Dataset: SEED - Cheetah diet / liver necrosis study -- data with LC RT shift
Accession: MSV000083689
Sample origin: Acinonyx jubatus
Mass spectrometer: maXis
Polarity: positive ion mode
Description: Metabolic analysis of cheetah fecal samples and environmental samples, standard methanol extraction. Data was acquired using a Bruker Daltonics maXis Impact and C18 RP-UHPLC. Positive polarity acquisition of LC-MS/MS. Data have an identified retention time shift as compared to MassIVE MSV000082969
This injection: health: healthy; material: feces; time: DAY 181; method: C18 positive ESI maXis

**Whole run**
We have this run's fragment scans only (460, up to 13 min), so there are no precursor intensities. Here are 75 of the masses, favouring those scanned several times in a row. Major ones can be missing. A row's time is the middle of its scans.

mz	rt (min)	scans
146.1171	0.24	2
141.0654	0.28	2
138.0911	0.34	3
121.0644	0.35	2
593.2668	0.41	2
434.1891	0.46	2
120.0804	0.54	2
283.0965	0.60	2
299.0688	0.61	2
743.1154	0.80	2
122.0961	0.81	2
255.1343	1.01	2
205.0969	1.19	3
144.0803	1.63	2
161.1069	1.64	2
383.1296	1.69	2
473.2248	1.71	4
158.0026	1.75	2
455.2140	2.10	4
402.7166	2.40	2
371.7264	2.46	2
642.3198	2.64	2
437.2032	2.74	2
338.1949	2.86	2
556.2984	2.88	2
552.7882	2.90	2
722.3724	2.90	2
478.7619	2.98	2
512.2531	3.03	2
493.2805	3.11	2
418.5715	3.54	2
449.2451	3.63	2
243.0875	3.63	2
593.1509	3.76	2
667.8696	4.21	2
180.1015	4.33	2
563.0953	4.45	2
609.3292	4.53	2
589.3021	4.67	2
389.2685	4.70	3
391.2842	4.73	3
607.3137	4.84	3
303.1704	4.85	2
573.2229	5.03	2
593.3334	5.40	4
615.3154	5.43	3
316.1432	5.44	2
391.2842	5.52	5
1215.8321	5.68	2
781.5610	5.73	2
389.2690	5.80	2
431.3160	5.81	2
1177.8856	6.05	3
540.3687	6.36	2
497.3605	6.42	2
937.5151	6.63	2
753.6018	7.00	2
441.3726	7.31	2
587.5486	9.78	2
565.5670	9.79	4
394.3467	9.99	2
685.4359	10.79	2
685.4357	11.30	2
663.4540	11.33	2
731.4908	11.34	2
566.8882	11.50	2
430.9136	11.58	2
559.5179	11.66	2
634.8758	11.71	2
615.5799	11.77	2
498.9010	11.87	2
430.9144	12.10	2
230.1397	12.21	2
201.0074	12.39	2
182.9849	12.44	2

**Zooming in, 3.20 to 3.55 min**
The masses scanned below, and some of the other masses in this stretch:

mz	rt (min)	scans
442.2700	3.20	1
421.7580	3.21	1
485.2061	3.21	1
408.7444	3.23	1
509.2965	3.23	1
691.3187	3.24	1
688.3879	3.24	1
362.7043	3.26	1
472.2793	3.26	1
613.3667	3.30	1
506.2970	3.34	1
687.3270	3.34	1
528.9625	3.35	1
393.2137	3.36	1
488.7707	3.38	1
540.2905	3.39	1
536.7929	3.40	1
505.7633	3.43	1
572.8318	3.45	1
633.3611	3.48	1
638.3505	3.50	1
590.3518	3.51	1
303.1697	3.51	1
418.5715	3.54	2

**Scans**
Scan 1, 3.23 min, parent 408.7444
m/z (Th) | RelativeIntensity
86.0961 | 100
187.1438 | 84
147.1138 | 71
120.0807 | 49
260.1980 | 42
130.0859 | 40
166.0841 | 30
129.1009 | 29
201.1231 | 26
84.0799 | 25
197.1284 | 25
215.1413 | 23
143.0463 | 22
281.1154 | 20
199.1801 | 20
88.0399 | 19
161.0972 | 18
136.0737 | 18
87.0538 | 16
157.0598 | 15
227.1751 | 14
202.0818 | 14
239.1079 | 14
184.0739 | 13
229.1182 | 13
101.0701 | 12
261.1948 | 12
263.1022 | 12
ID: Low-mass fragments fit 157.0598 C6H9N2O3+, 130.0859 C6H12NO2+, 120.0807 C8H10N+, 101.0701 C4H9N2O+, 86.0961 C5H12N+, 84.0799 C5H10N+. Possible markers: 120.0807 (phenylalanine immonium), 84.0799 (lysine or pipecolate immonium).

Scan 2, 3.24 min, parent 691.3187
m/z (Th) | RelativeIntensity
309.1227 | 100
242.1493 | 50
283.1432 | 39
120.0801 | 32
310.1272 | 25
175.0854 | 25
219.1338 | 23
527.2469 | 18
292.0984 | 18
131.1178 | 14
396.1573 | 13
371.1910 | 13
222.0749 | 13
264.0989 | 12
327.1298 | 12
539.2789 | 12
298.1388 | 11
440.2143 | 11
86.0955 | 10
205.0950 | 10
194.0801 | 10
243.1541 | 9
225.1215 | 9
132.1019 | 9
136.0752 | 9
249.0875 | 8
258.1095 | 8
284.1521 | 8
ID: Best ion formula, uncertain: C33H47N4O12+. A better scan would help confirm this. Estimated probability 0.69.
Assigned peaks:
- 396.1573 = C23H24O6+•
- 327.1298 = C13H19N4O6+
- 309.1227 = C18H17N2O3+
- 298.1388 = C13H20N3O5+
- 292.0984 = C6H18N3O10+
- 283.1432 = C17H19N2O2+
- 249.0875 = C12H13N2O4+
- 242.1493 = C11H20N3O3+
- 225.1215 = C11H17N2O3+
- 222.0749 = C11H12NO4+
- 219.1338 = C9H19N2O4+
- 194.0801 = C10H12NO3+
- 175.0854 = C10H11N2O+
- 136.0752 = C8H10NO+
- 132.1019 = C6H14NO2+
- 131.1178 = C6H15N2O+
- 120.0801 = C8H10N+
- 86.0955 = C5H12N+

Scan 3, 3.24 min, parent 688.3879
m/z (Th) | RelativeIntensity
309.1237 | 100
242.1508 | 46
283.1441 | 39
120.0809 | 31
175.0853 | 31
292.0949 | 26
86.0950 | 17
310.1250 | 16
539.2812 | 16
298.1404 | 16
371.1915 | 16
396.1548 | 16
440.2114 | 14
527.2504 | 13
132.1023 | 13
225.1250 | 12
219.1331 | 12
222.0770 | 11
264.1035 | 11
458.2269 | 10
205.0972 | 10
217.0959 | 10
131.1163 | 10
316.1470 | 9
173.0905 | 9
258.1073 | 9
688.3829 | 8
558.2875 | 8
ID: Best ion formula, uncertain: C30H54N7O11+. Estimated probability 0.53.
Assigned peaks:
- 688.3829 = C30H54N7O11+ precursor
- 527.2504 = C27H35N4O7+
- 458.2269 = C21H34N2O9+•
- 309.1237 = C18H17N2O3+
- 298.1404 = C14H16N7O+
- 292.0949 = C18H14NO3+
- 283.1441 = C17H19N2O2+
- 258.1073 = C10H16N3O5+
- 225.1250 = C14H15N3+•
- 222.0770 = C12H8N5+
- 219.1331 = C9H19N2O4+
- 217.0959 = C12H13N2O2+
- 205.0972 = C11H13N2O2+
- 175.0853 = C10H11N2O+
- 132.1023 = C6H14NO2+
- 120.0809 = C8H10N+

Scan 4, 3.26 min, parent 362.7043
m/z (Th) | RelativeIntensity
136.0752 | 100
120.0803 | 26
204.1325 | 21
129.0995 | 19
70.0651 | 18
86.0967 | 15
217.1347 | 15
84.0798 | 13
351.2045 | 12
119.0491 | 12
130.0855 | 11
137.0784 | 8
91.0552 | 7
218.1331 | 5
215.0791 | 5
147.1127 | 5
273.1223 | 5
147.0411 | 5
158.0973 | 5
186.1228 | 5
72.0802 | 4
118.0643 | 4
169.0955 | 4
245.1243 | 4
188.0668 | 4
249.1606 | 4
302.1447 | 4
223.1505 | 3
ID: Low-mass fragments fit 147.1127 C6H15N2O2+, 136.0752 C8H10NO+, 120.0803 C8H10N+, 86.0967 C5H12N+, 84.0798 C5H10N+, 70.0651 C4H8N+. Possible markers: 136.0752 (tyrosine immonium), 120.0803 (phenylalanine immonium), 70.0651 (proline immonium).

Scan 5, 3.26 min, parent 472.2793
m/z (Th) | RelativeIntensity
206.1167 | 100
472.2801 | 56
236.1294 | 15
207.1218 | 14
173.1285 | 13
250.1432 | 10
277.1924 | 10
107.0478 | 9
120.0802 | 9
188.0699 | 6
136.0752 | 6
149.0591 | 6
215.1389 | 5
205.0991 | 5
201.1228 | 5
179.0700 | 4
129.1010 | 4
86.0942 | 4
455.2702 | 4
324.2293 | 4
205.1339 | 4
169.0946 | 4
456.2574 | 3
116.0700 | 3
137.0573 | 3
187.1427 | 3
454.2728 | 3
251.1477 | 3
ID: C26H38N3O5+; most likely C26H37N3O5 as [M+H]+. No structure assigned. Estimated probability 0.83. Class: Phenols.
Assigned peaks:
- 472.2801 = C26H38N3O5+ precursor
- 250.1432 = C14H20NO3+
- 236.1294 = C16H16N2+•
- 215.1389 = C10H19N2O3+
- 206.1167 = C12H16NO2+
- 201.1228 = C9H17N2O3+
- 188.0699 = C11H10NO2+
- 179.0700 = C10H11O3+
- 173.1285 = C8H17N2O2+
- 149.0591 = C9H9O2+
- 136.0752 = C8H10NO+
- 129.1010 = C6H13N2O+
- 120.0802 = C8H10N+
Chance of each structure for C26H37N3O5 [M+H]+:
- COc1cc(CCC(=O)NCCCCNCCCNC(=O)CCc2ccc(O)cc2)ccc1O (in silico): 0.17
- COc1cc(CCC(=O)NCCCCNCCCNC(=O)CCc2cccc(O)c2)ccc1O (in silico): 0.03
- none of these: 0.80

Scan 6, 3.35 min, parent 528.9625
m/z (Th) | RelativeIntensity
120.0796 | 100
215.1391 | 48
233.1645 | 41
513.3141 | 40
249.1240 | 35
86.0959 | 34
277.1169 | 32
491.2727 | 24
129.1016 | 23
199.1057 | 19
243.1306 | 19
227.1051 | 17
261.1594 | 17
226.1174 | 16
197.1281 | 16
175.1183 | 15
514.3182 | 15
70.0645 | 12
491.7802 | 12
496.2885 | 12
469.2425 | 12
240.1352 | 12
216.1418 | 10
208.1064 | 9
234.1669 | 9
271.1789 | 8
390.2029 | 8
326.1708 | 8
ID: Low-mass fragments fit 120.0796 C8H10N+, 86.0959 C5H12N+, 70.0645 C4H8N+. Possible markers: 120.0796 (phenylalanine immonium), 86.0959 (leucine or isoleucine immonium).

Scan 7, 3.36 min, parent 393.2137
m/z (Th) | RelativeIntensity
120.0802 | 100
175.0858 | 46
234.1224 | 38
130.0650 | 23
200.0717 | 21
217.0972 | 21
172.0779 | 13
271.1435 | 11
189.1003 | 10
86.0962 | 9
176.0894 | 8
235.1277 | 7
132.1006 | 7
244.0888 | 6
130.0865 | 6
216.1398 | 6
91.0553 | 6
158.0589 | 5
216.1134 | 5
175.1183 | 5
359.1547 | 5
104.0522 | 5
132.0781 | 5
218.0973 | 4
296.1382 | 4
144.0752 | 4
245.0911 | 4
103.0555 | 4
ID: Tentatively Asn-Phe-Leu, CC(C)CC(NC(=O)C(Cc1ccccc1)NC(=O)C(N)CC(N)=O)C(=O)O or a related isomer (C19H28N4O5, [M+H]+). Estimated probability 0.52. Class: Polypeptides.
Assigned peaks:
- 296.1382 = C17H18N3O2+
- 271.1435 = C16H19N2O2+
- 245.0911 = C13H13N2O3+
- 234.1224 = C12H16N3O2+
- 217.0972 = C12H13N2O2+
- 216.1134 = C12H14N3O+
- 175.1183 = C6H15N4O2+
- 175.0858 = C10H11N2O+
- 158.0589 = C10H8NO+
- 132.1006 = C6H14NO2+
- 130.0865 = C6H12NO2+
- 130.0650 = C9H8N+
- 120.0802 = C8H10N+
- 86.0962 = C5H12N+
Chance of each structure for C19H28N4O5 [M+H]+:
- Asn-Phe-Leu, CC(C)CC(NC(=O)C(Cc1ccccc1)NC(=O)C(N)CC(N)=O)C(=O)O: 0.32
- Asn-Phe-Ile, CCC(C)C(NC(=O)C(Cc1ccccc1)NC(=O)C(N)CC(N)=O)C(=O)O: 0.09
- none of these: 0.59

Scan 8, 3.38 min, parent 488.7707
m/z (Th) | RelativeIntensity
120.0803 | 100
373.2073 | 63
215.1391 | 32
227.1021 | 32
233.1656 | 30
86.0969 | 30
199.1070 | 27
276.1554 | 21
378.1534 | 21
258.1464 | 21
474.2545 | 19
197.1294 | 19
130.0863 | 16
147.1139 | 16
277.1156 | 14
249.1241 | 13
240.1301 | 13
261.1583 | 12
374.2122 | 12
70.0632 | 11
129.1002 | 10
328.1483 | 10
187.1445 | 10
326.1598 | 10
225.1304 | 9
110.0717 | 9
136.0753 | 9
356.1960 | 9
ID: Low-mass fragments fit 136.0753 C8H10NO+, 130.0863 C6H12NO2+, 120.0803 C8H10N+, 86.0969 C5H12N+. Possible markers: 120.0803 (phenylalanine immonium), 86.0969 (leucine or isoleucine immonium).

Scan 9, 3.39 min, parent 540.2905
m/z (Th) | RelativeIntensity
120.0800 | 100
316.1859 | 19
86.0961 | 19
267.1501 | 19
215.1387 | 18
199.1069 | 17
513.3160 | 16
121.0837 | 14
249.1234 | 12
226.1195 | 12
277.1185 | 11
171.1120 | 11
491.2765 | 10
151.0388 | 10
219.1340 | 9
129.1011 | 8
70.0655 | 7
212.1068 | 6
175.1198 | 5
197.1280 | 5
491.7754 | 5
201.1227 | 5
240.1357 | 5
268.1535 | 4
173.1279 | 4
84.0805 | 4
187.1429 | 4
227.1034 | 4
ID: Low-mass fragments fit 120.0800 C8H10N+, 86.0961 C5H12N+, 70.0655 C4H8N+. Possible markers: 120.0800 (phenylalanine immonium), 86.0961 (leucine or isoleucine immonium).

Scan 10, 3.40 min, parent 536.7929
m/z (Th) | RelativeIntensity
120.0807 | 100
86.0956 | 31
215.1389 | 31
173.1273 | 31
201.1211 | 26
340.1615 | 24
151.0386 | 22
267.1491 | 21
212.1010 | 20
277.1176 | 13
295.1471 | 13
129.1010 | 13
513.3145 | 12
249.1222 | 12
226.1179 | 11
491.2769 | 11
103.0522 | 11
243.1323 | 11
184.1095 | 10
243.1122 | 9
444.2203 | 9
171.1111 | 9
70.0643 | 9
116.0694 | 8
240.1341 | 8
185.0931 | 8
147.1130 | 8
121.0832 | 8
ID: Low-mass fragments fit 120.0807 C8H10N+, 116.0694 C5H10NO2+, 86.0956 C5H12N+, 70.0643 C4H8N+. Possible markers: 120.0807 (phenylalanine immonium), 86.0956 (leucine or isoleucine immonium).

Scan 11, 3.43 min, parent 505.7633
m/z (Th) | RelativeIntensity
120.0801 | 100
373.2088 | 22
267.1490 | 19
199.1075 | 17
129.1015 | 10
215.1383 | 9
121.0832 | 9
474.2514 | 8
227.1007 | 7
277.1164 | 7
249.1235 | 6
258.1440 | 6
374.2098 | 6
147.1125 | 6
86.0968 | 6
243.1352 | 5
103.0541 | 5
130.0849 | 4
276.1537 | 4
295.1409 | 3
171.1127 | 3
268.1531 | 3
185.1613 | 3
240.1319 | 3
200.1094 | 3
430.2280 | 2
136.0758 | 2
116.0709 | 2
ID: Low-mass fragments fit 147.1125 C6H15N2O2+, 120.0801 C8H10N+, 86.0968 C5H12N+. Possible markers: 120.0801 (phenylalanine immonium).

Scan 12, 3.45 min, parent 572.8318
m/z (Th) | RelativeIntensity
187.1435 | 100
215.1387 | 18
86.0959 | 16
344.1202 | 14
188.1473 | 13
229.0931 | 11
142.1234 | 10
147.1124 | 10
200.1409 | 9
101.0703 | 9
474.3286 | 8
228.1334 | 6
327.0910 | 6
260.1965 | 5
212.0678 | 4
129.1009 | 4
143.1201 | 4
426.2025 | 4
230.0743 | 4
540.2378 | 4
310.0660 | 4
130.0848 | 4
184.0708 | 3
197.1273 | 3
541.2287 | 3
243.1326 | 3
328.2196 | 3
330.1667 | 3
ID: Low-mass fragments fit 147.1124 C6H15N2O2+, 101.0703 C4H9N2O+, 86.0959 C5H12N+.

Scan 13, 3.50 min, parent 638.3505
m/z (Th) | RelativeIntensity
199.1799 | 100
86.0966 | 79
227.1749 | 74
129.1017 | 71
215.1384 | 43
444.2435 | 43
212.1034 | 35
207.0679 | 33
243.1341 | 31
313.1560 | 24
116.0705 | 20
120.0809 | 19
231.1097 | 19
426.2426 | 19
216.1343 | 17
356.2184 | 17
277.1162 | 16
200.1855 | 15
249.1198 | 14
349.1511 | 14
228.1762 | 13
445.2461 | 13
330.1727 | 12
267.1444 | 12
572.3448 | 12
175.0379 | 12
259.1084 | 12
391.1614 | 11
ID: C29H48N7O9+; most likely C29H47N7O9 as [M+H]+. No structure assigned. A better scan would help confirm this. Estimated probability 0.91.
Assigned peaks:
- 444.2435 = C19H34N5O7+
- 330.1727 = C8H24N7O7+
- 313.1560 = C21H19N3+•
- 259.1084 = C17H13N3+•
- 227.1749 = C12H23N2O2+
- 216.1343 = C9H18N3O3+
- 215.1384 = C10H19N2O3+
- 207.0679 = C14H9NO+•
- 199.1799 = C11H23N2O+
- 175.0379 = C10H7O3+
- 129.1017 = C6H13N2O+
- 120.0809 = C8H10N+
- 116.0705 = C5H10NO2+
- 86.0966 = C5H12N+
Chance of each structure for C29H47N7O9 [M+H]+:
- CCC(C)C(NC(=O)C1CCCN1C(=O)CNC(=O)C(NC(=O)C1CCCN1C(=O)C1CCCN1C(=O)CN)C(C)O)C(=O)O (in silico): 0.06
- CC(C)CC(NC(=O)C1CCCN1C(=O)CNC(=O)C(NC(=O)C1CCCN1C(=O)C1CCCN1C(=O)CN)C(C)O)C(=O)O (in silico): 0.04
- none of these: 0.90

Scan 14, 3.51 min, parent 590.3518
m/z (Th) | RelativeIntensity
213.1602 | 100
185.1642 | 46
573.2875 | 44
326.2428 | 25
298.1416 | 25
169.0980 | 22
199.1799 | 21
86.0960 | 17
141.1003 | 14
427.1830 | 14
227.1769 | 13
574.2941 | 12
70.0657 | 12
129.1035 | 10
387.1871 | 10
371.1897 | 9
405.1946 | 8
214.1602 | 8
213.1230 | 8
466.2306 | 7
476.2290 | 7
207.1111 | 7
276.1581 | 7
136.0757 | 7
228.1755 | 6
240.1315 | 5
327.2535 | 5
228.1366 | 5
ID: Best ion formula, uncertain: C30H48N5O7+. A better scan would help confirm this. Estimated probability 0.66.
Assigned peaks:
- 466.2306 = C21H32N5O7+
- 387.1871 = C16H27N4O7+
- 371.1897 = C16H27N4O6+
- 326.2428 = C17H32N3O3+
- 276.1581 = C16H22NO3+
- 213.1602 = C11H21N2O2+
- 213.1230 = C10H17N2O3+
- 199.1799 = C11H23N2O+
- 185.1642 = C10H21N2O+
- 136.0757 = C8H10NO+
- 86.0960 = C5H12N+
- 70.0657 = C4H8N+
Chance of each structure for C30H47N5O7 [M+H]+:
- CC(C)CC(N)C(=O)NC(C(=O)NC(C(=O)NC(Cc1ccc(O)cc1)C(=O)N1CCCC1C(=O)O)C(C)C)C(C)C: 0.34
- none of these: 0.66

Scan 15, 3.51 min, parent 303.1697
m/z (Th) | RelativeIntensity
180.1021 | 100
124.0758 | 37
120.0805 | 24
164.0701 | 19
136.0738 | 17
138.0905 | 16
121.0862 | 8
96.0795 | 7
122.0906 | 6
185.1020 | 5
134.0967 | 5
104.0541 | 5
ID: Best ion formula, uncertain: C17H23N2O3+. Estimated probability 0.53.
Assigned peaks:
- 180.1021 = C10H14NO2+
- 164.0701 = C9H10NO2+
- 138.0905 = C8H12NO+
- 134.0967 = C9H12N+
- 124.0758 = C7H10NO+
- 120.0805 = C8H10N+
- 96.0795 = C6H10N+

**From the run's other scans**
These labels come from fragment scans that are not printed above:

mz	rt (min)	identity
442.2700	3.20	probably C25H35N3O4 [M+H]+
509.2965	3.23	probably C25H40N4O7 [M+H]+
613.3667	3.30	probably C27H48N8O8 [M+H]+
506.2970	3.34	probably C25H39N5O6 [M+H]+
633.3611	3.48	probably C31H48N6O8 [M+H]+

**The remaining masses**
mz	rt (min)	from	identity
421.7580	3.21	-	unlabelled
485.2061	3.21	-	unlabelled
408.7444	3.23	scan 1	unlabelled
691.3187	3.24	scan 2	tentatively C33H47N4O12+
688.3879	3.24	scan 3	tentatively C30H54N7O11+
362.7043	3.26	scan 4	unlabelled
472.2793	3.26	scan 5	probably C26H37N3O5 [M+H]+
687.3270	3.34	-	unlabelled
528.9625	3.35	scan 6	unlabelled
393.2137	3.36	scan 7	tentatively Asn-Phe-Leu or an isomer, C19H28N4O5 [M+H]+
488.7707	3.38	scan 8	unlabelled
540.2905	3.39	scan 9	unlabelled
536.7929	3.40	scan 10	unlabelled
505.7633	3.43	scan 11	unlabelled
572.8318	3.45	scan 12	unlabelled
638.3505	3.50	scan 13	probably C29H47N7O9 [M+H]+
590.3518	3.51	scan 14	tentatively C30H48N5O7+
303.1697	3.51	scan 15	tentatively C17H23N2O3+
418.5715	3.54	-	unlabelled